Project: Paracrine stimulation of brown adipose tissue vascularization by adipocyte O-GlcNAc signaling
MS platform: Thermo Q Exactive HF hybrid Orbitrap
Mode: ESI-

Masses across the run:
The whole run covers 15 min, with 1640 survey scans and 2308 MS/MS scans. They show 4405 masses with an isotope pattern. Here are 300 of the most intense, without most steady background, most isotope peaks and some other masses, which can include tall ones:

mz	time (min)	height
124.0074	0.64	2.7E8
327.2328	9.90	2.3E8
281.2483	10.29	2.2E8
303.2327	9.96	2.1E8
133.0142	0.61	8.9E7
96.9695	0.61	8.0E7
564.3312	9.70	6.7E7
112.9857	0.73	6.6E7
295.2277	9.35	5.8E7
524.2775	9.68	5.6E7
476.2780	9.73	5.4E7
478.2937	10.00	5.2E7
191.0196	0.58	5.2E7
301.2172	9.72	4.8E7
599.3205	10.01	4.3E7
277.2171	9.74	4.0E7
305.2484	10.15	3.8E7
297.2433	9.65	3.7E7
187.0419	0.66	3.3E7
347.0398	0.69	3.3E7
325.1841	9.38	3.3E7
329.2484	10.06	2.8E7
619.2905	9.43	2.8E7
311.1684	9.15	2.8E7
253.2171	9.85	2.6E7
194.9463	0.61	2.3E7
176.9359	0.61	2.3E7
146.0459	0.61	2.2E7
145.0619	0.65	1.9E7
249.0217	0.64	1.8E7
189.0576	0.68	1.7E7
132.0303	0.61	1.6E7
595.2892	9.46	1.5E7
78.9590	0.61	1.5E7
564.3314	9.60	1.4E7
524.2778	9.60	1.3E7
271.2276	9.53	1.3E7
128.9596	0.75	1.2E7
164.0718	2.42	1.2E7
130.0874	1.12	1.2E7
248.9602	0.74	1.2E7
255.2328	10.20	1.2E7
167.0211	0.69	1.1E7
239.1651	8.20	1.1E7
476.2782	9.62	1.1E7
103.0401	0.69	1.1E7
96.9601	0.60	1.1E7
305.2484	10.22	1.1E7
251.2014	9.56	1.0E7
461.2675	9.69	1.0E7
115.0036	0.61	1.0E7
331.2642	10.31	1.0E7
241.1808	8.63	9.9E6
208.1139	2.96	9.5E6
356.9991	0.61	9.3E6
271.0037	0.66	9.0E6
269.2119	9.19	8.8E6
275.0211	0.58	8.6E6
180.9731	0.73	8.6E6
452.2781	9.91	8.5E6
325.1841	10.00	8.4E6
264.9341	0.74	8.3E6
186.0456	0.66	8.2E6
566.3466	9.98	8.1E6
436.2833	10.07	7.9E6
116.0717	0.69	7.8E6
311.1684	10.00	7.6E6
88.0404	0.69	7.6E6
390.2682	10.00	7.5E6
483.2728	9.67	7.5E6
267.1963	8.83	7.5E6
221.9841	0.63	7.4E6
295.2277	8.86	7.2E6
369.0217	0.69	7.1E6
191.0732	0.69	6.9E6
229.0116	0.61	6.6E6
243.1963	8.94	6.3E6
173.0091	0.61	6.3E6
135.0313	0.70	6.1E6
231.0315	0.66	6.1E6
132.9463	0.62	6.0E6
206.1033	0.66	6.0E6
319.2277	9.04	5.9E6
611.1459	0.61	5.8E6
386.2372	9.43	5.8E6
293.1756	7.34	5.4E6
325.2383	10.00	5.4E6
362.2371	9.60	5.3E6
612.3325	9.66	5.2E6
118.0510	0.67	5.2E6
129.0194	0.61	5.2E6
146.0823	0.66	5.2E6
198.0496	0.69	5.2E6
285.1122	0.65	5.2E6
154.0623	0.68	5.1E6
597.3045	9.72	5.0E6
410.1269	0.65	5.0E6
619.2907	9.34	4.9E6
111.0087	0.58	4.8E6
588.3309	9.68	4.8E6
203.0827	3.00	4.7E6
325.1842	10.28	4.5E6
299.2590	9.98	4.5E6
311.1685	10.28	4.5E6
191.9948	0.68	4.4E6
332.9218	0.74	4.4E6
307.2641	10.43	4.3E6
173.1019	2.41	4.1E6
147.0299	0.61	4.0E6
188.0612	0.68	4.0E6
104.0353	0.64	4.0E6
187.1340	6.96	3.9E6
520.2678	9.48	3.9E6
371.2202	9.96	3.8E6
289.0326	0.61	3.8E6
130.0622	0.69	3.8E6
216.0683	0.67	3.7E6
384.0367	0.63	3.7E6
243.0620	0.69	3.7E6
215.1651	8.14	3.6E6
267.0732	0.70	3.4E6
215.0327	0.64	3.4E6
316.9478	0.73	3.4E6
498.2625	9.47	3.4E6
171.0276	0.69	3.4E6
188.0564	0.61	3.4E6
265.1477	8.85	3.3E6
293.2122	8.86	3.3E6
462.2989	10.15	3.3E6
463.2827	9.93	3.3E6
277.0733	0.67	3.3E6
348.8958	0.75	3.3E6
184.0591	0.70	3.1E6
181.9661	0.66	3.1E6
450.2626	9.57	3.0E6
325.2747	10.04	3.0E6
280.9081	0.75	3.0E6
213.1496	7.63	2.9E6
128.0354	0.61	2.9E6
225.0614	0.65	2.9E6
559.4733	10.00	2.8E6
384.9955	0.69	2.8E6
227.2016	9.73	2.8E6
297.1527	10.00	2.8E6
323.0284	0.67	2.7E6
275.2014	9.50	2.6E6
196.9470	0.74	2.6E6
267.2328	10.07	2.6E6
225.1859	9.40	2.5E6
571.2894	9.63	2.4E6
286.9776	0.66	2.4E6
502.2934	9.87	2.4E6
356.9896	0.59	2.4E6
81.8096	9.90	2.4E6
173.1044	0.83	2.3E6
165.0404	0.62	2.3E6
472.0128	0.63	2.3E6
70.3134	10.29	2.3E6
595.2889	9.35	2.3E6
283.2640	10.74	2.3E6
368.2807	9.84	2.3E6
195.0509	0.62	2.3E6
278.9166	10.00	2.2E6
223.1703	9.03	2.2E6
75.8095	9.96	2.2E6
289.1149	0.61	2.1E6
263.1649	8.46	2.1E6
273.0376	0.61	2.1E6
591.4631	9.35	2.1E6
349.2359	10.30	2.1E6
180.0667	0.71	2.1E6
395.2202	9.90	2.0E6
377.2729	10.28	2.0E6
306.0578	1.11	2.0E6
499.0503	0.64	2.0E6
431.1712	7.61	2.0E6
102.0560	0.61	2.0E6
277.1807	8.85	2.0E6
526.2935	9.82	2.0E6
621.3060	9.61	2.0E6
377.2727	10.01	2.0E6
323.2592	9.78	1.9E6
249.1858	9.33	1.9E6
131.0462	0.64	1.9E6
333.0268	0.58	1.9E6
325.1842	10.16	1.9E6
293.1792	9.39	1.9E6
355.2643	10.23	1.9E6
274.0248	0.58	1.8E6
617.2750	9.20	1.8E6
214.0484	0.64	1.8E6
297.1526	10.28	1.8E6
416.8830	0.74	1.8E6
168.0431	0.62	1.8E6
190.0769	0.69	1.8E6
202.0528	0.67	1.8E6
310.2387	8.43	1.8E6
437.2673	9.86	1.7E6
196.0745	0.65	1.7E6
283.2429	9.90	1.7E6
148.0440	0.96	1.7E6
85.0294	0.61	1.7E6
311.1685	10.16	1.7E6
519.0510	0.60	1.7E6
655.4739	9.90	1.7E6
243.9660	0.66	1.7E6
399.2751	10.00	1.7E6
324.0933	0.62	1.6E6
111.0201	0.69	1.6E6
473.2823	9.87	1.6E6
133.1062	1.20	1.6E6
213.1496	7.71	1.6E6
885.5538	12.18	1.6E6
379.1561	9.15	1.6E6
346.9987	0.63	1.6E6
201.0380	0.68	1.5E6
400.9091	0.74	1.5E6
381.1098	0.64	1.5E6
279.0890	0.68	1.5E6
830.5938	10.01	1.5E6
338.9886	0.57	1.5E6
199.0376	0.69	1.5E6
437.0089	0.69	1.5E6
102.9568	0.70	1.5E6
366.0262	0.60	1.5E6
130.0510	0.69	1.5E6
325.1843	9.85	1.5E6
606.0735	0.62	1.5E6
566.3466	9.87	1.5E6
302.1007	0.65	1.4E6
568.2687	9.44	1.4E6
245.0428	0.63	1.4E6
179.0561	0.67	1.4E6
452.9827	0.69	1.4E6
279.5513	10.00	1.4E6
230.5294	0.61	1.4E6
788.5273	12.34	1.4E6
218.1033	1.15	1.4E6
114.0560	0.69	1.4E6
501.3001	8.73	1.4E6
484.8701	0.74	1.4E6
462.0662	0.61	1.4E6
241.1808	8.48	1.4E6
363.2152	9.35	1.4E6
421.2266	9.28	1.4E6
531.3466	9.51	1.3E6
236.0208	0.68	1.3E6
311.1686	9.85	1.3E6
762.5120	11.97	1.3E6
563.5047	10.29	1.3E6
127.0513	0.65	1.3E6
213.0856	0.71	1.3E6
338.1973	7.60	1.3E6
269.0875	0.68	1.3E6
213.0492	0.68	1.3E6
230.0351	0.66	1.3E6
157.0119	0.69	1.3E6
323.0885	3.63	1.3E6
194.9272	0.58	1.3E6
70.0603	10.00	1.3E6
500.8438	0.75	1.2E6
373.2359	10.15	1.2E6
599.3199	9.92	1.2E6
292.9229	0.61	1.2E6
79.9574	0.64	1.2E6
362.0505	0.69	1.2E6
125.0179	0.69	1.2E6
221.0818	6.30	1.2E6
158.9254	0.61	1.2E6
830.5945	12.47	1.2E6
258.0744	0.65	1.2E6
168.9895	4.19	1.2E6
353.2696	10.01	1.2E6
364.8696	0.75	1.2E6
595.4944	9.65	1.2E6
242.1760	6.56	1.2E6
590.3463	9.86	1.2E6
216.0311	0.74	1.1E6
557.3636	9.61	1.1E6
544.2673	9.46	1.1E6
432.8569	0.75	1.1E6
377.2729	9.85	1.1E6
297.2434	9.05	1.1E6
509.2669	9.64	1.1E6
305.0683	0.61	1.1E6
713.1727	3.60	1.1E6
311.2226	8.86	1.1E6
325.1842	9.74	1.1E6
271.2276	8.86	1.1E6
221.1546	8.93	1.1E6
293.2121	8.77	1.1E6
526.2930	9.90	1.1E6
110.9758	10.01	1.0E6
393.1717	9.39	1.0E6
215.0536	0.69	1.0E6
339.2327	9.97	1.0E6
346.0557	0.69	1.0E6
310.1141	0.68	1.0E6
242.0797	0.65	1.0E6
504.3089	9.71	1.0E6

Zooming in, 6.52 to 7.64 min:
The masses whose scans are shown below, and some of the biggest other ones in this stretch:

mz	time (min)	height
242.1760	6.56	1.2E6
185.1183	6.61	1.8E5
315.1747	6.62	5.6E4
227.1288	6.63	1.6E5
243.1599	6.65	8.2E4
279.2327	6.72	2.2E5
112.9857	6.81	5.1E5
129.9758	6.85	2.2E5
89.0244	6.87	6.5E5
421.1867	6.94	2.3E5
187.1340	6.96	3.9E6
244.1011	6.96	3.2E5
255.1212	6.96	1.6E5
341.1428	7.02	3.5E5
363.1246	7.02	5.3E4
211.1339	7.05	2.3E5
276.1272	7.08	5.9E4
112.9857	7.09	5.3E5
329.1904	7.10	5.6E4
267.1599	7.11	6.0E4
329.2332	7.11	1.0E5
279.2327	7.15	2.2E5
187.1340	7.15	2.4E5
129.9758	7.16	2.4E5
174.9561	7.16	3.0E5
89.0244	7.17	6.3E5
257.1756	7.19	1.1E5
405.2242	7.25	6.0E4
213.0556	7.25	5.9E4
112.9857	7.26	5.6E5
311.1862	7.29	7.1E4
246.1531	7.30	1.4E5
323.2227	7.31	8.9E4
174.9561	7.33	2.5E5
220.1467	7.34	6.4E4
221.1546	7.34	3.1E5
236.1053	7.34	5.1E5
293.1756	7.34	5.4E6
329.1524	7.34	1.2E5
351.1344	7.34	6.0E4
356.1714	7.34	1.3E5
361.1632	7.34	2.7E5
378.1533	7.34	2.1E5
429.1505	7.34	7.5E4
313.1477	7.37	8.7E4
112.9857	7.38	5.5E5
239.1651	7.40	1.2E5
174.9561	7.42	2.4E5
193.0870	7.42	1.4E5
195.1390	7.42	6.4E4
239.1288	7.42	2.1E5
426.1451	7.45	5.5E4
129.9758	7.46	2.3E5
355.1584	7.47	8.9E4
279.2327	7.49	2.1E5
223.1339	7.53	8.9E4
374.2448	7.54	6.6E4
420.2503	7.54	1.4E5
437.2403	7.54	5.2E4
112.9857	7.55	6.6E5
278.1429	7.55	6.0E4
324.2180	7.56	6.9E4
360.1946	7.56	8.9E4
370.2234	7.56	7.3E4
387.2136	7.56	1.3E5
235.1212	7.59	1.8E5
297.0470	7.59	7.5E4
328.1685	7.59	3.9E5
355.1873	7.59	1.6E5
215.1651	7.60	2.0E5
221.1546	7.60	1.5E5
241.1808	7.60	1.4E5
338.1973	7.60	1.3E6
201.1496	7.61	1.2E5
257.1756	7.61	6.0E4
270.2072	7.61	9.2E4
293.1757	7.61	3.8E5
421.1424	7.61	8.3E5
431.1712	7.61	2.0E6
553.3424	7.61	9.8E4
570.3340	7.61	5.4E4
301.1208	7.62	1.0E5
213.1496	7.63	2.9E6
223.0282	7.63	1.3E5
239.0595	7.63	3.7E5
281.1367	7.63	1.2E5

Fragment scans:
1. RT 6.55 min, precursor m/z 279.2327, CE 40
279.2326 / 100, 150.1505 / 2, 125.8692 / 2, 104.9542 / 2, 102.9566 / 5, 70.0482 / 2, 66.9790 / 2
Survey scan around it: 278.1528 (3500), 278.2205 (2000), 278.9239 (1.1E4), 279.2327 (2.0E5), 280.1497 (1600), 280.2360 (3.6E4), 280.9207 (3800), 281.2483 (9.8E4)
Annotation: Tentative composition C18H31O2-.

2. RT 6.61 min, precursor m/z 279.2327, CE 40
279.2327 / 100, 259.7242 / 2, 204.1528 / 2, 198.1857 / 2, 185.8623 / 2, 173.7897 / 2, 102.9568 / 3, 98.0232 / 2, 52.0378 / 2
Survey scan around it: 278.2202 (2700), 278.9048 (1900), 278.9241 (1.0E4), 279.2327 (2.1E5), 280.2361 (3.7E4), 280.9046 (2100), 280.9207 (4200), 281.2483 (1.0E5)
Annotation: Tentative composition C18H31O2-.

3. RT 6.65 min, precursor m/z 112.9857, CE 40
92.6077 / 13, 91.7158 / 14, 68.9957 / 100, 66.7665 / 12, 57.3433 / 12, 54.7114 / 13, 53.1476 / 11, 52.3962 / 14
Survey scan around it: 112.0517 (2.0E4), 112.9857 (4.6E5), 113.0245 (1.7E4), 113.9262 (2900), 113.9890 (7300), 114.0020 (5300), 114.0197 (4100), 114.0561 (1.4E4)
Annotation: [M-H]- of C2HF3O2, probably Trifluoroacetic acid, O=C(O)C(F)(F)F. This scan alone may not settle the call. Confidence 0.77.
Fragment ions: 68.9957: CF3-
Structure candidates for C2HF3O2 [M-H]-, most likely first: Trifluoroacetic acid, O=C(O)C(F)(F)F 77%; none of these 23%

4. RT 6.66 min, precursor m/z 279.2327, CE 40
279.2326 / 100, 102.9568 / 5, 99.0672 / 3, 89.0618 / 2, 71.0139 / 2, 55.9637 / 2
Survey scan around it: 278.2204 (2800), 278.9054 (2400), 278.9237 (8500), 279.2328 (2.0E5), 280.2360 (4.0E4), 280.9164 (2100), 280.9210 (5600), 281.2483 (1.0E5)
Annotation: Tentative composition C18H31O2-.

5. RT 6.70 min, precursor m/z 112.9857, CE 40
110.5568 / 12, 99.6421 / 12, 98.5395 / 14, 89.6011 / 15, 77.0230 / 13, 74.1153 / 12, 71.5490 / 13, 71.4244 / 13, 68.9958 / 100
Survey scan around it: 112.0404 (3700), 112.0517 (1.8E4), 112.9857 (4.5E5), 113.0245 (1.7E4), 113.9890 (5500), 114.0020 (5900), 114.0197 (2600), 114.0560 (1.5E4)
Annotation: Ion formula C2F3O2-; adduct and structure open. This scan alone may not settle the call. Much of the strong signal is not assigned to this ion.

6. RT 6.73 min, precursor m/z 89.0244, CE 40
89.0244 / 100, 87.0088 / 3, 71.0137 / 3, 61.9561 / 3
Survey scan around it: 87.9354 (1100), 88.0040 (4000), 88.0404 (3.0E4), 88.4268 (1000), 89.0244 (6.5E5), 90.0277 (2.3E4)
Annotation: Likely formula C3H6O3 ([M-H]-, ion C3H5O3-).

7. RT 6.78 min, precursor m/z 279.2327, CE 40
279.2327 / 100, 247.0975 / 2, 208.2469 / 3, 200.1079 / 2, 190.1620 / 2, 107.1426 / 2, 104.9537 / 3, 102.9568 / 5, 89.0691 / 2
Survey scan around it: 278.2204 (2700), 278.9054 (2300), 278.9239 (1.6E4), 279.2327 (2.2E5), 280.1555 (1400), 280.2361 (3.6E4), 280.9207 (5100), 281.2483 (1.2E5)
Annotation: Tentative composition C18H31O2-.

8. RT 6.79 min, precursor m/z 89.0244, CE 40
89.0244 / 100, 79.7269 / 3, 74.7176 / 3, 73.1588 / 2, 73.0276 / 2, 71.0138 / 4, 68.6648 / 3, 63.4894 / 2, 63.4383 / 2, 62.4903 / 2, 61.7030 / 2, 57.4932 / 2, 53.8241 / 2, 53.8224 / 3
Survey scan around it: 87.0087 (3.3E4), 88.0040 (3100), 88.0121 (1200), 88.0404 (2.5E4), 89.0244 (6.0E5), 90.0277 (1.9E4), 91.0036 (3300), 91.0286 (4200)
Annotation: Ion formula C3H5O3-; adduct and structure open. This scan alone may not settle the call.

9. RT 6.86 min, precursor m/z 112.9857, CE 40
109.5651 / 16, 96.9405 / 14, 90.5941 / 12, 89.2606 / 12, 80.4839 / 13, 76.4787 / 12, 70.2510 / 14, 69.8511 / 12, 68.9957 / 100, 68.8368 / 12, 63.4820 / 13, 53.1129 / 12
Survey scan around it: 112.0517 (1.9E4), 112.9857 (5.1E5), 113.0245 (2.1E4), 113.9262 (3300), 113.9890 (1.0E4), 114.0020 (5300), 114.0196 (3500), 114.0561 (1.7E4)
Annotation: Ion formula C2F3O2-; adduct and structure open. This scan alone may not settle the call. Much of the strong signal is not assigned to this ion.

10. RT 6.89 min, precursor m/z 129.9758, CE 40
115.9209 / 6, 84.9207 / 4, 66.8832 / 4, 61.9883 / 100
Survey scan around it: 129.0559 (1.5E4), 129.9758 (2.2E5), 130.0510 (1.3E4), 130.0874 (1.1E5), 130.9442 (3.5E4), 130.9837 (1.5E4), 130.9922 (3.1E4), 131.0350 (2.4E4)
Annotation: Reads as inorganic or metal-containing ion. This scan alone may not settle the call. Confidence 0.78.

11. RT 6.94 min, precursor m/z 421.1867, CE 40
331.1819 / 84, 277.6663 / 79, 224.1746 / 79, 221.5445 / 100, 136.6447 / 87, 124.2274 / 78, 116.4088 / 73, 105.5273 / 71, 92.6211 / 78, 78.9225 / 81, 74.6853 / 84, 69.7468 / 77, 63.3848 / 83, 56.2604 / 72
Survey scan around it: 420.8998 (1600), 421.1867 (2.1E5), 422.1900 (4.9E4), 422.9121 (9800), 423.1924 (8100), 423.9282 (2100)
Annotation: Tentative composition C22H29O8-. This scan alone may not settle the call. Much of the strong signal is not assigned to this ion.

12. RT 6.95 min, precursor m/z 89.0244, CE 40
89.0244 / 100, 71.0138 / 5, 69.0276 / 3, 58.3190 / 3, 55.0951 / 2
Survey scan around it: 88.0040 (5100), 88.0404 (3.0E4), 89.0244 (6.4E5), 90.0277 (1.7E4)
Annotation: Ion formula C3H5O3-; adduct and structure open. This scan alone may not settle the call.

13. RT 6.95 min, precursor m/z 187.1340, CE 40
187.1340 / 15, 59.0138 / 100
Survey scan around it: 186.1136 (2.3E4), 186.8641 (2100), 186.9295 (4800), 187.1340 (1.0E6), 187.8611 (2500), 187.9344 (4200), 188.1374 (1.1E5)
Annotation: Ion formula C10H19O3-; adduct and structure open. Confidence 1.00.
Fragment ions: 187.1340: C10H19O3- precursor; 59.0138: C2H3O2-

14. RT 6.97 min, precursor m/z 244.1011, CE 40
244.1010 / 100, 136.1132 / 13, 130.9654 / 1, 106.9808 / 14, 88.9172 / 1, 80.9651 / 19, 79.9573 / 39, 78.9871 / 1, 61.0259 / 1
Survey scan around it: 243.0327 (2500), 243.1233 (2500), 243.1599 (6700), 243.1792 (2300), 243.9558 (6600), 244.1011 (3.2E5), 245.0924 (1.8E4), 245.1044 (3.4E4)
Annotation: Tentative composition C11H18NO3S-. Confidence 0.64.
Fragment ions: 244.1010: C11H18NO3S- precursor; 136.1132: C9H14N-; 106.9808: C2H3O3S-; 80.9651: HO3S-

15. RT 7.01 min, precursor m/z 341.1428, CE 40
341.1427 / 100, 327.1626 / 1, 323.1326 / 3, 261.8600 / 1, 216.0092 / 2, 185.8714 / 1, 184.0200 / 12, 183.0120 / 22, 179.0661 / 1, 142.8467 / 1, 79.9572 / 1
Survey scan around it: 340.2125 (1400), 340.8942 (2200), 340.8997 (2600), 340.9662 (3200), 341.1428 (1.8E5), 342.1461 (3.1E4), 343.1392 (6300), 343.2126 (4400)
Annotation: Likely formula C17H26O5S ([M-H]-, ion C17H25O5S-). Confidence 1.00.
Fragment ions: 341.1427: C17H25O5S- precursor; 323.1326: C17H23O4S-; 184.0200: C8H8O3S-•; 183.0120: C8H7O3S-
Structure candidates for C17H26O5S [M-H]-, most likely first: 10-(4-sulfophenyl)undecanoic acid, CC(CCCCCCCCC(=O)O)c1ccc(S(=O)(=O)O)cc1 21%; 9-(4-sulfophenyl)undecanoic acid, CCC(CCCCCCCC(=O)O)c1ccc(S(=O)(=O)O)cc1 5%; none of these 74%

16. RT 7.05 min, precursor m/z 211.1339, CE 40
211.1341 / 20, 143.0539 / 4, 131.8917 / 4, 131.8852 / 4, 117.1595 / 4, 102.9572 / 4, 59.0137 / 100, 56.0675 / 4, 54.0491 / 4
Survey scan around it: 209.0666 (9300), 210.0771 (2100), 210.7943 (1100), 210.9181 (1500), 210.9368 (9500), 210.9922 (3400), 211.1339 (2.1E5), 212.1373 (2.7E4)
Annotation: Likely formula C12H20O3 ([M-H]-, ion C12H19O3-). Confidence 0.93.
Fragment ions: 211.1341: C12H19O3- precursor; 59.0137: C2H3O2-
Structure candidates for C12H20O3 [M-H]-, most likely first: Dihydrojasmonic Acid, CCCCCC1C(=O)CCC1CC(=O)O 31%; cucurbic acid, CCC=CCC1C(O)CCC1CC(=O)O 4%; none of these 65%

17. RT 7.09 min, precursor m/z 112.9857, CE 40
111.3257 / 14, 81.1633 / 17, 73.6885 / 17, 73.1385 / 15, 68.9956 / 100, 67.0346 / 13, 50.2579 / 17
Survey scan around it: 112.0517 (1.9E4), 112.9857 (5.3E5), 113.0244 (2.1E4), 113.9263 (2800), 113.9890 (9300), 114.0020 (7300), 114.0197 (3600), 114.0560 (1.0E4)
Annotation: Tentatively Trifluoroacetic acid, O=C(O)C(F)(F)F (C2HF3O2, [M-H]-). This scan alone may not settle the call. Confidence 0.54.
Fragment ions: 68.9956: CF3-
Structure candidates for C2HF3O2 [M-H]-, most likely first: Trifluoroacetic acid, O=C(O)C(F)(F)F 54%; 2,2-difluoro-2-hydroxyacetyl fluoride, O=C(F)C(O)(F)F 10%; 3,3,4-trifluorodioxetane, FC1OOC1(F)F 5%; none of these 31%

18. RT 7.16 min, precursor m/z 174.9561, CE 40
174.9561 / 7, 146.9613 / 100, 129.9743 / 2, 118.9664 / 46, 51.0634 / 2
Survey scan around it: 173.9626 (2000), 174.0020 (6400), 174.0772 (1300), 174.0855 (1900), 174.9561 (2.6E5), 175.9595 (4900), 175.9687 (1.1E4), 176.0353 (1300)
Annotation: Reads as inorganic or metal-containing ion. This scan alone may not settle the call. Confidence 0.75.

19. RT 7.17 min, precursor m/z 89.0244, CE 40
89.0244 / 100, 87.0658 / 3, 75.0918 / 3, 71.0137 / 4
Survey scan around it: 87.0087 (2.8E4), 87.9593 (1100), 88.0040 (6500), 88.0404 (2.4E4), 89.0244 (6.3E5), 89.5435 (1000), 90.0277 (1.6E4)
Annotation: Likely formula C3H6O3 ([M-H]-, ion C3H5O3-).

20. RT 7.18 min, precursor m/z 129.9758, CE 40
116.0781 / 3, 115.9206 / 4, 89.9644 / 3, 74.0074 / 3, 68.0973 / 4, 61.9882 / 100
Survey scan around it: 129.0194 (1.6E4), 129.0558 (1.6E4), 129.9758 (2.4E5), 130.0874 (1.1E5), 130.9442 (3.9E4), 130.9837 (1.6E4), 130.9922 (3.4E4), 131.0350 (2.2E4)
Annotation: Reads as inorganic or metal-containing ion. This scan alone may not settle the call. Confidence 0.78.

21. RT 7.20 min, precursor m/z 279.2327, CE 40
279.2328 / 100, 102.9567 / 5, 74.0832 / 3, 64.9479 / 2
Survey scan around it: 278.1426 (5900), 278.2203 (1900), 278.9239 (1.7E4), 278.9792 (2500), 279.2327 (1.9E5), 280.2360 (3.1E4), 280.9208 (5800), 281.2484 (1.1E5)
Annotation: Tentative composition C18H31O2-.

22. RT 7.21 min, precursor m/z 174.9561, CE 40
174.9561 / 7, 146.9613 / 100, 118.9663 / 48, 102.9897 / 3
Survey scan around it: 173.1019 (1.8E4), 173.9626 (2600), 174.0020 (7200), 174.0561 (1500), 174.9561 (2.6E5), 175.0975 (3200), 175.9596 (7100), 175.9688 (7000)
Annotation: Tentative composition CH5O6P2-. Confidence 0.61.
Fragment ions: 174.9561: CH5O6P2- precursor; 146.9613: H5O5P2-
Structure candidates for CH6O6P2 [M-H]-, most likely first: Medronic acid, O=P(O)(O)CP(=O)(O)O 41%; none of these 59%

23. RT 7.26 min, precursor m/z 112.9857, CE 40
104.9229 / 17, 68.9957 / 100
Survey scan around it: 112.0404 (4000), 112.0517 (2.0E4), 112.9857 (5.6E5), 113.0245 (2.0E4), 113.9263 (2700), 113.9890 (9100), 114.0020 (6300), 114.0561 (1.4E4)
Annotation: Likely formula C2HF3O2 ([M-H]-, ion C2F3O2-). This scan alone may not settle the call. Confidence 0.91.
Fragment ions: 68.9957: CF3-
Structure candidates for C2HF3O2 [M-H]-, most likely first: Trifluoroacetic acid, O=C(O)C(F)(F)F 43%; 2,2-difluoro-2-hydroxyacetyl fluoride, O=C(F)C(O)(F)F 6%; 3,3,4-trifluorodioxetane, FC1OOC1(F)F 3%; none of these 48%

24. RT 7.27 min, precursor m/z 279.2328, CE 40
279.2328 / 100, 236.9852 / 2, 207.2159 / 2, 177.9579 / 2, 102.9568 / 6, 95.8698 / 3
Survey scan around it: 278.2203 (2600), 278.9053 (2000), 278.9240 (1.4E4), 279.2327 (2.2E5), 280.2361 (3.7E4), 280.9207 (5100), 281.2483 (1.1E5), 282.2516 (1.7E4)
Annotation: Tentative composition C18H31O2-. This scan alone may not settle the call.

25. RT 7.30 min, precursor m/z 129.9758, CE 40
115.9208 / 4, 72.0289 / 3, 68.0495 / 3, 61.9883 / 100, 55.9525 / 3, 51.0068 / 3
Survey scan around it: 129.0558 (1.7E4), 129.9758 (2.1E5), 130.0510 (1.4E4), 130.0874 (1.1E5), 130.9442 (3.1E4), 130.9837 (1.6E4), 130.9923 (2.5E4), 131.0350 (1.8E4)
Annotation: Reads as inorganic or metal-containing ion. This scan alone may not settle the call. Confidence 0.78.

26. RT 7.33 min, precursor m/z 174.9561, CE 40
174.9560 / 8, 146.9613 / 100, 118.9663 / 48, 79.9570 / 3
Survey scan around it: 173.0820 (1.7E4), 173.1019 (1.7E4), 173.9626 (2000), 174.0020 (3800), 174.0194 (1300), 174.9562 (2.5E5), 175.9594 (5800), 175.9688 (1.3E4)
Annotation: Probably not a sample metabolite as such: calcium adduct ion, CaC3H3O6-. This scan alone may not settle the call. Confidence 0.87.

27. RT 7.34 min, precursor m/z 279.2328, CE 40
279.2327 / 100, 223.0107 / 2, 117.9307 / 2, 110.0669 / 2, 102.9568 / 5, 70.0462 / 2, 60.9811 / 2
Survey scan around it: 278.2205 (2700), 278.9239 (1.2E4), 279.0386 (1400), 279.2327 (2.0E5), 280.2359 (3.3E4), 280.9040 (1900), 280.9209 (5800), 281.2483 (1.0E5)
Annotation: Tentative composition C18H31O2-.

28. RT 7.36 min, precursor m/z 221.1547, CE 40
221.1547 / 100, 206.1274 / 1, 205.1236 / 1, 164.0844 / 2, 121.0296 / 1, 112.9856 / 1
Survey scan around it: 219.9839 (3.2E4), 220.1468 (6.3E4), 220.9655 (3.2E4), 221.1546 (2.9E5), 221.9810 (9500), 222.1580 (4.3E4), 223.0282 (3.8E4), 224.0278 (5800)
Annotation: Ion formula C14H21O2-; adduct and structure open. May be an in-source fragment. Confidence 1.00.
Fragment ions: 221.1547: C14H21O2- precursor; 205.1236: C13H17O2-; 164.0844: C10H12O2-•; 121.0296: C7H5O2-

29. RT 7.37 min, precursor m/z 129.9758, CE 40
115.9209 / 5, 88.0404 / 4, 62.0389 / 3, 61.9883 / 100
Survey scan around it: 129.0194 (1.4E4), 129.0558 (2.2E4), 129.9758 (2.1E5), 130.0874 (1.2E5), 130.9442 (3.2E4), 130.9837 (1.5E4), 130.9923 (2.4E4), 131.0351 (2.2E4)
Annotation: Reads as inorganic or metal-containing ion. This scan alone may not settle the call. Confidence 0.78.

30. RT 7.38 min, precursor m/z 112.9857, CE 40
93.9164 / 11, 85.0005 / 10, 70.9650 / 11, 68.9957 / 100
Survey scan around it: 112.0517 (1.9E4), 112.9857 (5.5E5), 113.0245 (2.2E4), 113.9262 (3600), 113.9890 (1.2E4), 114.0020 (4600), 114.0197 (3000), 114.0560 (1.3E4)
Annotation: Tentatively Trifluoroacetic acid, O=C(O)C(F)(F)F (C2HF3O2, [M-H]-). Confidence 0.60.
Fragment ions: 68.9957: CF3-
Structure candidates for C2HF3O2 [M-H]-, most likely first: Trifluoroacetic acid, O=C(O)C(F)(F)F 60%; 2,2-difluoro-2-hydroxyacetyl fluoride, O=C(F)C(O)(F)F 12%; 3,3,4-trifluorodioxetane, FC1OOC1(F)F 5%; none of these 23%

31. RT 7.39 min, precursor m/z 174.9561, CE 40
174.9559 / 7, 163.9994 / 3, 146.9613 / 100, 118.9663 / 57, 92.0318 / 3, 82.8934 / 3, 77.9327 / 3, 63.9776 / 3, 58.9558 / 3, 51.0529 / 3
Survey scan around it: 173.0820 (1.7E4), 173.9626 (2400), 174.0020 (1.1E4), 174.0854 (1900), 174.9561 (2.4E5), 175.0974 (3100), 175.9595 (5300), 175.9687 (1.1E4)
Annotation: Probably not a sample metabolite as such: calcium adduct ion, CaC3H3O6-. This scan alone may not settle the call. Confidence 0.87.

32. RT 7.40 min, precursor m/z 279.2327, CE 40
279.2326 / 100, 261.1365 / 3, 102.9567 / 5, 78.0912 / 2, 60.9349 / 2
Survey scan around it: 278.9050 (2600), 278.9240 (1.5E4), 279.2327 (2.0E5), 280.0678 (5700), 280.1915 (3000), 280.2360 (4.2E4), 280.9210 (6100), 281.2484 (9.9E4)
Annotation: Tentative composition C18H31O2-.

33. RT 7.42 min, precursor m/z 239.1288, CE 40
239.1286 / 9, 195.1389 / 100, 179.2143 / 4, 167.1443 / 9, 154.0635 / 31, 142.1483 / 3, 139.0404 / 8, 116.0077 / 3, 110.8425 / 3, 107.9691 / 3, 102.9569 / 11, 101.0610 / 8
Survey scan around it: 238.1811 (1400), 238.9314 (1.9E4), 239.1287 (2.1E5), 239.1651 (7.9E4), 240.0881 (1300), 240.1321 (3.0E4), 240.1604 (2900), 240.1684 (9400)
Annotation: Likely formula C13H20O4 ([M-H]-, ion C13H19O4-). Confidence 0.97.
Fragment ions: 239.1286: C13H19O4- precursor; 195.1389: C12H19O2-; 167.1443: C11H19O-; 154.0635: C8H10O3-•; 139.0404: C7H7O3-; 101.0610: C5H9O2-
Structure candidates for C13H20O4 [M-H]-, most likely first: CC(C)CC(=O)C1=C(O)C(CC(C)C)OC1=O 7%; CC(C)(C)C(=O)C1(O)OC(=O)C=C1C(C)(C)C (in silico) 7%; none of these 86%

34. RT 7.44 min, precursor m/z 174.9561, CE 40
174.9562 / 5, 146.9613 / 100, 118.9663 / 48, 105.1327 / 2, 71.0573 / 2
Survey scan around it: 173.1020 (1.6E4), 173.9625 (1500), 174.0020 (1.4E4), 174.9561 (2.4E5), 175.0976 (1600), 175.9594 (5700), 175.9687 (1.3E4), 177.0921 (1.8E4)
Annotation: Reads as inorganic or metal-containing ion. This scan alone may not settle the call. Confidence 0.78.

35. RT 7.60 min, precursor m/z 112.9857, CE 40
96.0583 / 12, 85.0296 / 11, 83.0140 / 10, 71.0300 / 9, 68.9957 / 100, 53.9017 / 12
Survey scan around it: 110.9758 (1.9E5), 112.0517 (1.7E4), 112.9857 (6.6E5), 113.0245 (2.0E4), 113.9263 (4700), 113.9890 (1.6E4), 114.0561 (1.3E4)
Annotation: Likely formula C2HF3O2 ([M-H]-, ion C2F3O2-). Confidence 0.98.
Fragment ions: 68.9957: CF3-
Structure candidates for C2HF3O2 [M-H]-, most likely first: Trifluoroacetic acid, O=C(O)C(F)(F)F 50%; 2,2-difluoro-2-hydroxyacetyl fluoride, O=C(F)C(O)(F)F 10%; 3,3,4-trifluorodioxetane, FC1OOC1(F)F 5%; none of these 35%

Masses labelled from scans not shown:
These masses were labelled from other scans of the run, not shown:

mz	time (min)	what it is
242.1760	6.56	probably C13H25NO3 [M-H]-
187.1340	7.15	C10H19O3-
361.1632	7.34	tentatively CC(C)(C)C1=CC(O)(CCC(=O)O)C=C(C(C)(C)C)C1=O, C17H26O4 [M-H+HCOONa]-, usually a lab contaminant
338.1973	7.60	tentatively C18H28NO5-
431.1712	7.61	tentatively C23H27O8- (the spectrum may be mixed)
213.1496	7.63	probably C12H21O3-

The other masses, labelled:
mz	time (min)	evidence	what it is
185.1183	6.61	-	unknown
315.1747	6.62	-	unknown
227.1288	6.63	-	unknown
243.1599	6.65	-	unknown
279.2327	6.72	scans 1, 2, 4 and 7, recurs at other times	tentatively C18H31O2- (perhaps background, or a peak's tail)
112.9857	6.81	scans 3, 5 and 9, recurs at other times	likely Trifluoroacetic acid, C2HF3O2 [M-H]-, usually a lab contaminant (perhaps background, or a peak's tail)
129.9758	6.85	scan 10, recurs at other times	probably an inorganic or metal-containing ion (perhaps background, or a peak's tail)
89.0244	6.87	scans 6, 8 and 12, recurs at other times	probably C3H6O3 [M-H]- (perhaps background, or a peak's tail)
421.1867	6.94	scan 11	tentatively C22H29O8- (the spectrum may be mixed)
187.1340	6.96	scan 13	C10H19O3-
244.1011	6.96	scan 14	tentatively C11H18NO3S-
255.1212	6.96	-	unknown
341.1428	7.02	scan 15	probably C17H26O5S [M-H]-
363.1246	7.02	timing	probably [M+Na-2H]- of the molecule that gives 341.1428 (C17H26O5S)
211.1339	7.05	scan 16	probably C12H20O3 [M-H]-
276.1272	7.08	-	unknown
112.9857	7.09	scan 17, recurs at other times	tentatively Trifluoroacetic acid, C2HF3O2 [M-H]-, usually a lab contaminant (perhaps background, or a peak's tail)
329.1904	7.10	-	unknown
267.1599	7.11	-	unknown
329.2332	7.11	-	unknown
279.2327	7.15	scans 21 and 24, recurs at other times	tentatively C18H31O2- (perhaps background, or a peak's tail)
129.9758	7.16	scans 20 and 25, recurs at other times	probably an inorganic or metal-containing ion (perhaps background, or a peak's tail)
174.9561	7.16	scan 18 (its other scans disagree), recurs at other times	probably an inorganic or metal-containing ion (perhaps background, or a peak's tail)
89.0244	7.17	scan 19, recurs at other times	probably C3H6O3 [M-H]- (perhaps background, or a peak's tail)
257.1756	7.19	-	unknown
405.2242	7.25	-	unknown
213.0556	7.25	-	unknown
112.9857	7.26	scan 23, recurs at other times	probably C2HF3O2 [M-H]- (perhaps background, or a peak's tail)
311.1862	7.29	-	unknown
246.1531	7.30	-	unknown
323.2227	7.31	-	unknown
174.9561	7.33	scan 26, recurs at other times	probably a calcium adduct ion (perhaps background, or a peak's tail)
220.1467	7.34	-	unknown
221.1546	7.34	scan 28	C14H21O2-
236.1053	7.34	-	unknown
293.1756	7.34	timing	probably [M-H]- of the molecule that gives 361.1632 (tentatively CC(C)(C)C1=CC(O)(CCC(=O)O)C=C(C(C)(C)C)C1=O), usually a lab contaminant
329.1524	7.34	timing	probably [M+Cl]- of the molecule that gives 361.1632 (tentatively CC(C)(C)C1=CC(O)(CCC(=O)O)C=C(C(C)(C)C)C1=O), usually a lab contaminant
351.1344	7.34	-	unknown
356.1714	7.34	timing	probably [M+NO3]- of the molecule that gives 361.1632 (tentatively CC(C)(C)C1=CC(O)(CCC(=O)O)C=C(C(C)(C)C)C1=O), usually a lab contaminant
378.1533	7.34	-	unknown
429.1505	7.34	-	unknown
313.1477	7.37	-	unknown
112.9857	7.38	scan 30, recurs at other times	tentatively Trifluoroacetic acid, C2HF3O2 [M-H]-, usually a lab contaminant (perhaps background, or a peak's tail)
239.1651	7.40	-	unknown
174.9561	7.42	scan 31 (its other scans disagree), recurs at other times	probably a calcium adduct ion (perhaps background, or a peak's tail)
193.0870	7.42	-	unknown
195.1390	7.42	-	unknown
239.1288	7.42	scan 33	probably C13H20O4 [M-H]-
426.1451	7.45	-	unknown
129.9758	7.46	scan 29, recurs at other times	probably an inorganic or metal-containing ion (perhaps background, or a peak's tail)
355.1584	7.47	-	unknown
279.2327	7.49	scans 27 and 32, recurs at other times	tentatively C18H31O2- (perhaps background, or a peak's tail)
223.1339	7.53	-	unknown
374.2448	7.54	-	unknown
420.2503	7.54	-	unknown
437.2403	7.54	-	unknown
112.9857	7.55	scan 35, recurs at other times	probably C2HF3O2 [M-H]- (perhaps background, or a peak's tail)
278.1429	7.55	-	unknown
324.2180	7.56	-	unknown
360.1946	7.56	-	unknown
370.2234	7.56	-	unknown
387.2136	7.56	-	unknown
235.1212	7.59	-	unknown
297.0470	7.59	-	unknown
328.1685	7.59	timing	probably [M+Cl]- of the molecule that gives 338.1973 (tentatively C17H27NO3)
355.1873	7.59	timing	probably [M+NO3]- of the molecule that gives 338.1973 (tentatively C17H27NO3)
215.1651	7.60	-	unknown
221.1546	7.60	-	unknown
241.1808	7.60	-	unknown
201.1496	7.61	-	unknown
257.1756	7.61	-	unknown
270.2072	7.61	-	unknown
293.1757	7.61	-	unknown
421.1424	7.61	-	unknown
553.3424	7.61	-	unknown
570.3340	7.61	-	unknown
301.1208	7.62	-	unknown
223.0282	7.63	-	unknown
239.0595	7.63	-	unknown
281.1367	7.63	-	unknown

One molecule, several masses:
- At 7.02 min, 2 masses probably come from one molecule, C17H26O5S: 341.1428 [M-H]- and 363.1246 [M+Na-2H]-.
- At 7.34 min, 4 masses probably come from one molecule, tentatively CC(C)(C)C1=CC(O)(CCC(=O)O)C=C(C(C)(C)C)C1=O (C17H26O4), usually a lab contaminant: 361.1632 [M-H+HCOONa]-, 293.1756 [M-H]-, 329.1524 [M+Cl]- and 356.1714 [M+NO3]-.
- At 7.60 min, 3 masses probably come from one molecule, C17H27NO3: 338.1973 [M+HCOO]-, 328.1685 [M+Cl]- and 355.1873 [M+NO3]-.